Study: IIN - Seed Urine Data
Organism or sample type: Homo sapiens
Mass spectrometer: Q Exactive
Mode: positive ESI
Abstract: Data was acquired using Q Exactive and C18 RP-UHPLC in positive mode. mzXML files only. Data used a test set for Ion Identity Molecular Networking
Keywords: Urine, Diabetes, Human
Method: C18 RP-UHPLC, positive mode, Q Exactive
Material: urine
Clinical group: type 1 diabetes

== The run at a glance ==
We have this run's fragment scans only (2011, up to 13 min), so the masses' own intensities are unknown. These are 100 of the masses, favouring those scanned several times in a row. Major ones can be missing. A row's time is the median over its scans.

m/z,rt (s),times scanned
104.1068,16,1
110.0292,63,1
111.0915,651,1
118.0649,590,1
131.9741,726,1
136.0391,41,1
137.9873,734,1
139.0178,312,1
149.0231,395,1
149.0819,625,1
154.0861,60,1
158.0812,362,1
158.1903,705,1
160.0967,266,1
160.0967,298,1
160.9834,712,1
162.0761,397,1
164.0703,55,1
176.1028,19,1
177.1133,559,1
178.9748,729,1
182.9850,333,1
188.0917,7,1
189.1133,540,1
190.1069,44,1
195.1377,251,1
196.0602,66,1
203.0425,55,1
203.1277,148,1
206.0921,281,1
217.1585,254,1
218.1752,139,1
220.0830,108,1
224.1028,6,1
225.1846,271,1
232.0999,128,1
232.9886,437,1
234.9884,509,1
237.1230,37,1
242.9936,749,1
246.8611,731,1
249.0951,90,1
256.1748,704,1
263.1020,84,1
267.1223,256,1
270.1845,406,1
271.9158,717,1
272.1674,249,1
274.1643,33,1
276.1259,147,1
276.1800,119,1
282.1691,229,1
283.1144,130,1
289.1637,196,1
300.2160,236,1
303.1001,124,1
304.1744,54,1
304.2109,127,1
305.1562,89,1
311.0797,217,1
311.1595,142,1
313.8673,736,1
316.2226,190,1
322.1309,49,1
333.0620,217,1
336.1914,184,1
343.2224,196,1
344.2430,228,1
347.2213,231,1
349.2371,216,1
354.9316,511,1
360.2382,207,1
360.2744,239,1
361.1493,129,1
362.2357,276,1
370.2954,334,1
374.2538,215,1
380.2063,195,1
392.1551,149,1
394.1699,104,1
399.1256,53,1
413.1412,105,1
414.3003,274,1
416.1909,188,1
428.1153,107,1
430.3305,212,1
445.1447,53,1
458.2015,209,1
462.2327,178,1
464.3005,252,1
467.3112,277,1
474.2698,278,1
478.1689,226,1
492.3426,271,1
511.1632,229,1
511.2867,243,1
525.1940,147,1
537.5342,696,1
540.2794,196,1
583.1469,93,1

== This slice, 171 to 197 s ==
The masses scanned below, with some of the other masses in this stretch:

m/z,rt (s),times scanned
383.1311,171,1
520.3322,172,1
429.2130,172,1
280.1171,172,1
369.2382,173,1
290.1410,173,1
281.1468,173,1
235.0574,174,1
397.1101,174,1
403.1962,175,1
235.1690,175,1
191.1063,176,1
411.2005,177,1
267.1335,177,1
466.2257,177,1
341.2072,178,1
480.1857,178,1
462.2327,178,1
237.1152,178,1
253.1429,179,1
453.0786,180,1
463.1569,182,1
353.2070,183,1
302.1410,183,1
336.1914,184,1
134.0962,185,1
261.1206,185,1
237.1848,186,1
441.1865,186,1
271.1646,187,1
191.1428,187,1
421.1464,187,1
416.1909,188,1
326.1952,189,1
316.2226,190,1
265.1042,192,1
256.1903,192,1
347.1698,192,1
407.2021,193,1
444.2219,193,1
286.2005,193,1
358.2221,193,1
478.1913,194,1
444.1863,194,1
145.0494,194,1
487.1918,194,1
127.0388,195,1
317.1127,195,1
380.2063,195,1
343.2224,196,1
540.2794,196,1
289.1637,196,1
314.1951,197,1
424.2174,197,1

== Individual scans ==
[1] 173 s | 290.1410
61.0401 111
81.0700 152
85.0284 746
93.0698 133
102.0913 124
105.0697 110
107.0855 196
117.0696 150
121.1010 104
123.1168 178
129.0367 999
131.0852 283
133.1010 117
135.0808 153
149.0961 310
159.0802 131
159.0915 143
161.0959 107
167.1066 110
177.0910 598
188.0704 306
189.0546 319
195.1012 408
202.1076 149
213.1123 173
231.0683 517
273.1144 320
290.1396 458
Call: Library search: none. Candidate ion formulas, none certain: C13H24NO4S+, score 0.88. If C13H24NO4S+: assigned ions: 273.1144 C13H21O4S+, 231.0683 C10H15O4S+, 213.1123 C11H17O4+, 202.1076 C9H16NO4+, 195.1012 C11H15O3+, 177.0910 C11H13O2+, 167.1066 C10H15O2+, 161.0959 C11H13O+, 159.0802 C11H11O+, 149.0961 C10H13O+, 135.0808 C9H11O+, 133.1010 C10H13+, 131.0852 C10H11+, 129.0367 C6H9OS+, 123.1168 C9H15+, 121.1010 C9H13+, 117.0696 C9H9+, 107.0855 C8H11+, 105.0697 C8H9+, 102.0913 C5H12NO+, 93.0698 C7H9+, 85.0284 C4H5O2+, 81.0700 C6H9+. Losses from the precursor: NH3 to 273.1144, C3H9N to 231.0683.

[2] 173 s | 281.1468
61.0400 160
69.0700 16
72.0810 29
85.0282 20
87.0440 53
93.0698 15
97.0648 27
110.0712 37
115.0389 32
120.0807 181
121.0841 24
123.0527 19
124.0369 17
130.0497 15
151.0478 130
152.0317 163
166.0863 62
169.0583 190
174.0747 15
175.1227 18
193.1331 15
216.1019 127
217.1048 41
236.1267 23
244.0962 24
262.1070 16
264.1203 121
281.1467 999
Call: Likely Gln-C7:0, CCCCCCC(=O)NC(CCC(N)=O)C(=O)O or a close isomer (C12H22N2O4, [M+Na]+).
Peak assignments:
69.0700 = C5H9+
72.0810 = C4H10N+
85.0282 = C4H5O2+
87.0440 = C4H7O2+
93.0698 = C7H9+
97.0648 = C6H9O+
115.0389 = C5H7O3+
120.0807 = C8H10N+
123.0527 = C4H8N2NaO+
124.0369 = C4H7NNaO2+
130.0497 = C5H8NO3+
151.0478 = C5H8N2NaO2+
152.0317 = C5H7NNaO3+
166.0863 = C9H12NO2+
169.0583 = C5H10N2NaO3+
175.1227 = C11H15N2+
193.1331 = C11H17N2O+
236.1267 = C11H19NNaO3+ (CH3NO lost)
264.1203 = C12H19NNaO4+ (NH3 lost)
281.1467 = precursor

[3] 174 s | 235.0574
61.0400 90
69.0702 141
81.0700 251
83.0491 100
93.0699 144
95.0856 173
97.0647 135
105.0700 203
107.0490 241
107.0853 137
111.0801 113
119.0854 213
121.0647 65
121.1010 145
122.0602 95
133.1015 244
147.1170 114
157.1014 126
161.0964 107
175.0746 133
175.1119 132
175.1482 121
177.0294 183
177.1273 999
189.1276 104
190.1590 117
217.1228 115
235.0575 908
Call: Likely formula C10H12O5 ([M+Na]+, ion C10H12NaO5+).

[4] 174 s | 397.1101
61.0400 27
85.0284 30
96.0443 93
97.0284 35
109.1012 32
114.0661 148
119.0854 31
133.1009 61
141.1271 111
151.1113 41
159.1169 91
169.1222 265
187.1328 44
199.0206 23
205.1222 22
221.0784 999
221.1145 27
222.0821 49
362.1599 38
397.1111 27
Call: Likely formula C16H22O10 ([M+Na]+, ion C16H22NaO10+).
Peak assignments:
133.1009 = C10H13+
141.1271 = C9H17O+
151.1113 = C10H15O+
159.1169 = C12H15+
169.1222 = C10H17O2+
187.1328 = C10H19O3+
221.0784 = C10H14NaO4+
397.1111 = precursor

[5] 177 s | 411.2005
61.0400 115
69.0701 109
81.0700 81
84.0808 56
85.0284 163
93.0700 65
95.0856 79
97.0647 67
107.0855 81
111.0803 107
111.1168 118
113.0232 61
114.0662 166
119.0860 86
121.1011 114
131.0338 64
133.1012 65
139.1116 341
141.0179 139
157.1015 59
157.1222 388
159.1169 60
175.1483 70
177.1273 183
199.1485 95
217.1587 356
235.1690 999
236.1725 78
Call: Likely formula C21H30O8 ([M+H]+, ion C21H31O8+).
Peak assignments:
69.0701 = C5H9+
81.0700 = C6H9+
85.0284 = C4H5O2+
93.0700 = C7H9+
95.0856 = C7H11+
97.0647 = C6H9O+
107.0855 = C8H11+
111.0803 = C7H11O+
111.1168 = C8H15+
113.0232 = C5H5O3+
119.0860 = C9H11+
121.1011 = C9H13+
131.0338 = C5H7O4+
133.1012 = C10H13+
139.1116 = C9H15O+
141.0179 = C6H5O4+
157.1015 = C12H13+
157.1222 = C9H17O2+
159.1169 = C12H15+
175.1483 = C13H19+
177.1273 = C12H17O+
199.1485 = C15H19+
217.1587 = C15H21O+
235.1690 = C15H23O2+

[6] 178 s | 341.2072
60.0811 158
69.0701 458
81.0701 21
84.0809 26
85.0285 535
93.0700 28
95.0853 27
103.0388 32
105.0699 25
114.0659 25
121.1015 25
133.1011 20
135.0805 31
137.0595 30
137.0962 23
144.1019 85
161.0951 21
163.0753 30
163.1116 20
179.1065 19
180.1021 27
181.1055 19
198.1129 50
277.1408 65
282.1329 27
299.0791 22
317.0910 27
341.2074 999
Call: Tentative composition C17H29N2O5+. A better scan would help confirm this.
Peak assignments:
60.0811 = C3H10N+
69.0701 = C5H9+
84.0809 = C5H10N+
85.0285 = C4H5O2+
93.0700 = C7H9+
95.0853 = C7H11+
103.0388 = C4H7O3+
105.0699 = C8H9+
121.1015 = C9H13+
135.0805 = C9H11O+
137.0595 = C8H9O2+
137.0962 = C9H13O+
144.1019 = C7H14NO2+
163.0753 = C10H11O2+
180.1021 = C10H14NO2+
198.1129 = C10H16NO3+
282.1329 = C14H20NO5+ (C3H9N lost)
341.2074 = precursor

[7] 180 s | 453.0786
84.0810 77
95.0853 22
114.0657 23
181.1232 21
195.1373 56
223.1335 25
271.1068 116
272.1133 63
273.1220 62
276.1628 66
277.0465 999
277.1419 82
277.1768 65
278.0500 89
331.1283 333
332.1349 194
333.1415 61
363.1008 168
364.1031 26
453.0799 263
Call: Likely formula C21H18O10 ([M+Na]+, ion C21H18NaO10+). A better scan would help confirm this.
Peak assignments:
277.0465 = C15H10NaO4+
453.0799 = precursor

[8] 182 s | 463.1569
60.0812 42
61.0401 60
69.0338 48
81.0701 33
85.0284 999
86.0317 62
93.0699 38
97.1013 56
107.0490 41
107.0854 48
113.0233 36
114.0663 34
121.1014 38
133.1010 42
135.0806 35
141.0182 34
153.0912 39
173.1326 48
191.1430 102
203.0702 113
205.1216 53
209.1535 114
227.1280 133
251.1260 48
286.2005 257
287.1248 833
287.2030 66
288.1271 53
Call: Likely formula C21H28O10 ([M+Na]+, ion C21H28NaO10+).
Peak assignments:
69.0338 = C4H5O+
85.0284 = C4H5O2+
97.1013 = C7H13+
107.0490 = C7H7O+
107.0854 = C8H11+
133.1010 = C10H13+
173.1326 = C13H17+
191.1430 = C13H19O+
203.0702 = C12H11O3+
205.1216 = C13H17O2+
209.1535 = C13H21O2+
227.1280 = C12H19O4+
251.1260 = C12H20NaO4+
287.1248 = C15H20NaO4+

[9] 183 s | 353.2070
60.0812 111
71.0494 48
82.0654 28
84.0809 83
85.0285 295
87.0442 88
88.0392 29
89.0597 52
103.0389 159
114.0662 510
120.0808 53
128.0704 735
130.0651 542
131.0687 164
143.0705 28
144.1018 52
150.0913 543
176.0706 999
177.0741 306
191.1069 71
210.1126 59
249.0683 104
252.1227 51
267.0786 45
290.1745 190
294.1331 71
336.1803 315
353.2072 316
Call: Tentative composition C18H29N2O5+.
Possible structures for C18H25NO5 [M+NH4]+ (probability):
Senecionine, CC=C1CC(C)C(C)(O)C(=O)OCC2=CCN3CCC(OC1=O)C23: 0.14
Senecivernine, C=C1C(=O)OC2CCN3CC=C(COC(=O)C(C)(O)C(C)C1C)C23: 0.09
Dororenine, CC1=CC(=O)OC2CCN3CC=C(COC(=O)C(C)(O)C(C)C1)C23: 0.04
something else: 0.73
Peak assignments:
60.0812 = C3H10N+
71.0494 = C4H7O+
84.0809 = C5H10N+
85.0285 = C4H5O2+
87.0442 = C4H7O2+
103.0389 = C4H7O3+
120.0808 = C8H10N+
128.0704 = C6H10NO2+
130.0651 = C9H8N+
144.1018 = C7H14NO2+
150.0913 = C9H12NO+
176.0706 = C10H10NO2+
191.1069 = C12H15O2+
210.1126 = C11H16NO3+
252.1227 = C13H18NO4+
290.1745 = C17H24NO3+ (CH5NO2 lost)
294.1331 = C15H20NO5+ (C3H9N lost)
336.1803 = C18H26NO5+ (NH3 lost)
353.2072 = precursor

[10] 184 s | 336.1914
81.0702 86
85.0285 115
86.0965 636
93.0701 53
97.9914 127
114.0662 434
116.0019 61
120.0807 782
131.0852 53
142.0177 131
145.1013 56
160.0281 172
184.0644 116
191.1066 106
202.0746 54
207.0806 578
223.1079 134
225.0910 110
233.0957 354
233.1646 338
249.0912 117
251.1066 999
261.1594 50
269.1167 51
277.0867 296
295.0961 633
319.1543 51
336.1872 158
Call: The ion is C17H26N3O4+. Likely class: Polypeptides.
Peak assignments:
81.0702 = C6H9+
85.0285 = C4H5O2+
86.0965 = C5H12N+
93.0701 = C7H9+
114.0662 = C4H8N3O+
120.0807 = C8H10N+
131.0852 = C10H11+
145.1013 = C11H13+
191.1066 = C12H15O2+
207.0806 = C15H11O+
223.1079 = C11H15N2O3+
225.0910 = C15H13O2+
233.1646 = C14H21N2O+
261.1594 = C15H21N2O2+ (C2H5NO2 lost)

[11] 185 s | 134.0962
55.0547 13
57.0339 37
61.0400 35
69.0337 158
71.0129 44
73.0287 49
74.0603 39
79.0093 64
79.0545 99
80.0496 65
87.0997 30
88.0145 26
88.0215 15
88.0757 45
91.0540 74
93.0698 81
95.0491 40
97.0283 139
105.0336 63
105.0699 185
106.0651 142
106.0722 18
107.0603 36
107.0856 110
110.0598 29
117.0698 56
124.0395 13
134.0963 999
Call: The ion is C9H12N+. Possibly formed in the source.

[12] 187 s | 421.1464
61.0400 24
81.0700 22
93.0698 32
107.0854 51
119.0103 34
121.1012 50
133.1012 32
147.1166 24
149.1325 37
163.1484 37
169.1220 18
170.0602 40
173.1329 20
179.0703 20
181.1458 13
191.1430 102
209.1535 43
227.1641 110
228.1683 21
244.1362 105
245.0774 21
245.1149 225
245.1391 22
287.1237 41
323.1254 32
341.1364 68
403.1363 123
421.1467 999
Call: Tentative composition C19H26NaO9+.
Possible structures for C19H26O9 [M+Na]+ (probability):
COc1ccc(CCC(=O)C(C)COC2OC(C(=O)O)C(O)C(O)C2O)cc1: 0.05
COc1ccc(CC(OC2OC(C(=O)O)C(O)C(O)C2O)C(=O)C(C)C)cc1: 0.05
COc1ccc(CCC(=O)C(C)(C)OC2OC(C(=O)O)C(O)C(O)C2O)cc1: 0.03
something else: 0.87
Peak assignments:
81.0700 = C6H9+
93.0698 = C7H9+
107.0854 = C8H11+
119.0103 = C5H4NaO2+
121.1012 = C9H13+
133.1012 = C10H13+
147.1166 = C11H15+
149.1325 = C11H17+
163.1484 = C12H19+
169.1220 = C10H17O2+
173.1329 = C13H17+
179.0703 = C10H11O3+
191.1430 = C13H19O+
209.1535 = C13H21O2+
227.1641 = C13H23O3+
245.0774 = C12H14NaO4+
245.1149 = C13H18NaO3+
341.1364 = C18H22NaO5+ (CH4O4 lost)
403.1363 = C19H24NaO8+ (H2O lost)
421.1467 = precursor

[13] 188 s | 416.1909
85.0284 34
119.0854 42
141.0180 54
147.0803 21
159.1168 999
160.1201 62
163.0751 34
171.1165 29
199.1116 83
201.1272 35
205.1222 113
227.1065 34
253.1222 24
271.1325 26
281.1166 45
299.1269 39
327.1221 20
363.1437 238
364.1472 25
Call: Likely formula C19H26O9 ([M+NH4]+, ion C19H30NO9+). A better scan would help confirm this.
Peak assignments:
119.0854 = C9H11+
141.0180 = C6H5O4+
159.1168 = C12H15+
199.1116 = C14H15O+
205.1222 = C13H17O2+
281.1166 = C18H17O3+
363.1437 = C19H23O7+ (2 H2O + NH3 lost)

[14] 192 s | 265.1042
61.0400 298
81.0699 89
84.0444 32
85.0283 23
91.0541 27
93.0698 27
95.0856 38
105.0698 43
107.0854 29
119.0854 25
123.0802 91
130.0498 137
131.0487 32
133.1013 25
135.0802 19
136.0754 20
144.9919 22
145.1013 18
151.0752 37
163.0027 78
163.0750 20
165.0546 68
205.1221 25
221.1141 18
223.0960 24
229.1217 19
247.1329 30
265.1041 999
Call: Tentative composition C12H18NaO5+. A better scan would help confirm this.

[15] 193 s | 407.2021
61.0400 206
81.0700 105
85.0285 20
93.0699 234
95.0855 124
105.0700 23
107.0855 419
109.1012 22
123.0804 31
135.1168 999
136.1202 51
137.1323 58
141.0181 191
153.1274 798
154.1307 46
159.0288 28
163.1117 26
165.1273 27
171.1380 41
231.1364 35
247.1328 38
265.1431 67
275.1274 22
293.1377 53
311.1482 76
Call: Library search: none. Candidate ion formulas, none certain: C17H31N2O9+, score 0.51. If C17H31N2O9+: fragment formulas: 311.1482 C16H23O6+, 293.1377 C16H21O5+, 265.1431 C15H21O4+, 171.1380 C10H19O2+, 153.1274 C10H17O+, 141.0181 C6H5O4+, 137.1323 C10H17+, 135.1168 C10H15+, 107.0855 C8H11+, 95.0855 C7H11+, 93.0699 C7H9+, 81.0700 C6H9+.

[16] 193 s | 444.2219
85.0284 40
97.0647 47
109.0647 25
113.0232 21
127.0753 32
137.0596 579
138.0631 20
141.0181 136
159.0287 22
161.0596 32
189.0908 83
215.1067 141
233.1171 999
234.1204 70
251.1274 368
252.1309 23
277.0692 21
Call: Likely formula C21H30O9 ([M+NH4]+, ion C21H34NO9+).
Peak assignments:
85.0284 = C4H5O2+
97.0647 = C6H9O+
137.0596 = C8H9O2+
141.0181 = C6H5O4+
189.0908 = C12H13O2+
215.1067 = C14H15O2+
233.1171 = C14H17O3+
251.1274 = C14H19O4+

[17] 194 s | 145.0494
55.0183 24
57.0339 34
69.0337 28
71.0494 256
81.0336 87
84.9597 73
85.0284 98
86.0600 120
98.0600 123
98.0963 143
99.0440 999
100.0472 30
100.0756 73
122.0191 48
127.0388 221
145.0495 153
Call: The ion is C6H9O4+.
Peak assignments:
71.0494 = C4H7O+ (C2H2O3 lost)
81.0336 = C5H5O+ (CH2O2 + H2O lost)
85.0284 = C4H5O2+ (C2H4O2 lost)
99.0440 = C5H7O2+ (CH2O2 lost)
127.0388 = C6H7O3+ (H2O lost)
145.0495 = precursor

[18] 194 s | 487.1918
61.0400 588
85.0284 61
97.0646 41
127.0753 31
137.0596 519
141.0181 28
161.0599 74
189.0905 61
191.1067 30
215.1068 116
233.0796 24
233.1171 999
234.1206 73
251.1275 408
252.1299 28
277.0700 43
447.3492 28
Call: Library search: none. Candidate ion formulas, none certain: C21H31N2O11+, score 0.61. If C21H31N2O11+: assigned ions: 277.0700 C14H13O6+, 251.1275 C14H19O4+, 233.1171 C14H17O3+, 215.1068 C14H15O2+, 189.0905 C12H13O2+, 161.0599 C10H9O2+, 137.0596 C8H9O2+, 97.0646 C6H9O+, 85.0284 C4H5O2+.

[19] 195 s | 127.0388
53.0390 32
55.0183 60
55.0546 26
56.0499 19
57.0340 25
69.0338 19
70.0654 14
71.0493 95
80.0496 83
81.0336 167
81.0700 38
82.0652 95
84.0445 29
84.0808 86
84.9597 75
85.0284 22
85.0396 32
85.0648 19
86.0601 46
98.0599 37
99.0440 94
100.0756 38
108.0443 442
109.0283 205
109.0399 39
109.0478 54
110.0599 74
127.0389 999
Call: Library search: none. Formula: undetermined. Losses from the precursor: H2O to 109.0283, CO to 99.0440, CH2O2 to 81.0336. By mass alone: 109.0283 C6H5O2+, 99.0440 C5H7O2+, 85.0396 C3H5N2O+, 85.0284 C4H5O2+, 81.0336 C5H5O+, 71.0493 C4H7O+, 57.0340 C3H5O+, 55.0546 C4H7+, 55.0183 C3H3O+, 53.0390 C4H5+.

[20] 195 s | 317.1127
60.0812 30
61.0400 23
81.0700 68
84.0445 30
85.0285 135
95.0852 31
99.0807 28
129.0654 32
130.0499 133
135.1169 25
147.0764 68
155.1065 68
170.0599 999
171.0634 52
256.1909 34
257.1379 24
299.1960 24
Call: Likely formula C16H16N2O5 ([M+H]+, ion C16H17N2O5+).
Possible structures for C16H16N2O5 [M+H]+ (probability):
O=C(O)CCC(NC(=O)C=Cc1c[nH]c2ccccc12)C(=O)O (in silico): 0.12
O=C(O)CCC(NC(=O)C=Cc1cc2ccccc2[nH]1)C(=O)O (in silico): 0.05
something else: 0.83
Peak assignments:
81.0700 = C6H9+
85.0285 = C4H5O2+
130.0499 = C5H8NO3+
147.0764 = C5H11N2O3+
170.0599 = C11H8NO+

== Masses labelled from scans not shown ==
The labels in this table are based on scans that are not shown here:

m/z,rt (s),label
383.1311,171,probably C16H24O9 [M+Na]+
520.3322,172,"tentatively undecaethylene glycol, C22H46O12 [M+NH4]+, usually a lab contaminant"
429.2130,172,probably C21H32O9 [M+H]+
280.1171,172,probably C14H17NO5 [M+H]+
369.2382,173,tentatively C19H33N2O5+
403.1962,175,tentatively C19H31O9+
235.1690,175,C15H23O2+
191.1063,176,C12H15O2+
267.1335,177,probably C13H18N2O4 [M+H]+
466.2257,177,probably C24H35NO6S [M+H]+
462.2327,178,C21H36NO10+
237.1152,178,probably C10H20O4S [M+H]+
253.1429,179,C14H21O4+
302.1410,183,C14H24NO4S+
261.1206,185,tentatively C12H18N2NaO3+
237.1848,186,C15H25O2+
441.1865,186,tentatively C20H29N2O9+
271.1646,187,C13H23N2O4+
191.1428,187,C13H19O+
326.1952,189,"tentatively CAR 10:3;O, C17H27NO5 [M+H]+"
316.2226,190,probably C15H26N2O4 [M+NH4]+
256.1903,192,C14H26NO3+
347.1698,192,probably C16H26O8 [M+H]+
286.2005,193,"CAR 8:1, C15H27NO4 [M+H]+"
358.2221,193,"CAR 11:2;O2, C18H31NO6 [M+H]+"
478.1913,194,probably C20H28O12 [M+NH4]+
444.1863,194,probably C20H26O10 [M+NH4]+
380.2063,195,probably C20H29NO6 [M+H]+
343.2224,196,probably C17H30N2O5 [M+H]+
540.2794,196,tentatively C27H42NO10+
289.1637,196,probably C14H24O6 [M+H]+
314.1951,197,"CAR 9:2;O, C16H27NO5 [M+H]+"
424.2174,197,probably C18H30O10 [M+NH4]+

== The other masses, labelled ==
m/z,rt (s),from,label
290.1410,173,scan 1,no label
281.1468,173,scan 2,"likely Gln-C7:0 or an isomer, C12H22N2O4 [M+Na]+"
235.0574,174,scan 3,probably C10H12O5 [M+Na]+
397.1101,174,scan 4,probably C16H22O10 [M+Na]+
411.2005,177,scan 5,probably C21H30O8 [M+H]+
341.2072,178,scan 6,tentatively C17H29N2O5+
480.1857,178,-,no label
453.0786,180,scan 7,probably C21H18O10 [M+Na]+
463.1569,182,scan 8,probably C21H28O10 [M+Na]+
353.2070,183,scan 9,tentatively C18H29N2O5+
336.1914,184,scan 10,C17H26N3O4+
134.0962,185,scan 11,probably C9H12N+
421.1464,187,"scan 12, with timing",probably [M+Na]+ of the molecule that gives 416.1909 (C19H26O9)
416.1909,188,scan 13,probably C19H26O9 [M+NH4]+
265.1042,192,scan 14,tentatively C12H18NaO5+
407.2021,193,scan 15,no label
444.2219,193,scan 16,probably C21H30O9 [M+NH4]+
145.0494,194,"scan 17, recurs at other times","C6H9O4+ (perhaps background, or a peak's tail)"
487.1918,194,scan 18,no label
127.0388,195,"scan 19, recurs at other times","no label (perhaps background, or a peak's tail)"
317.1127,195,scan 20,probably C16H16N2O5 [M+H]+

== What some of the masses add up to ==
- At 188 s, 2 masses probably come from one molecule, C19H26O9: 416.1909 [M+NH4]+ and 421.1464 [M+Na]+.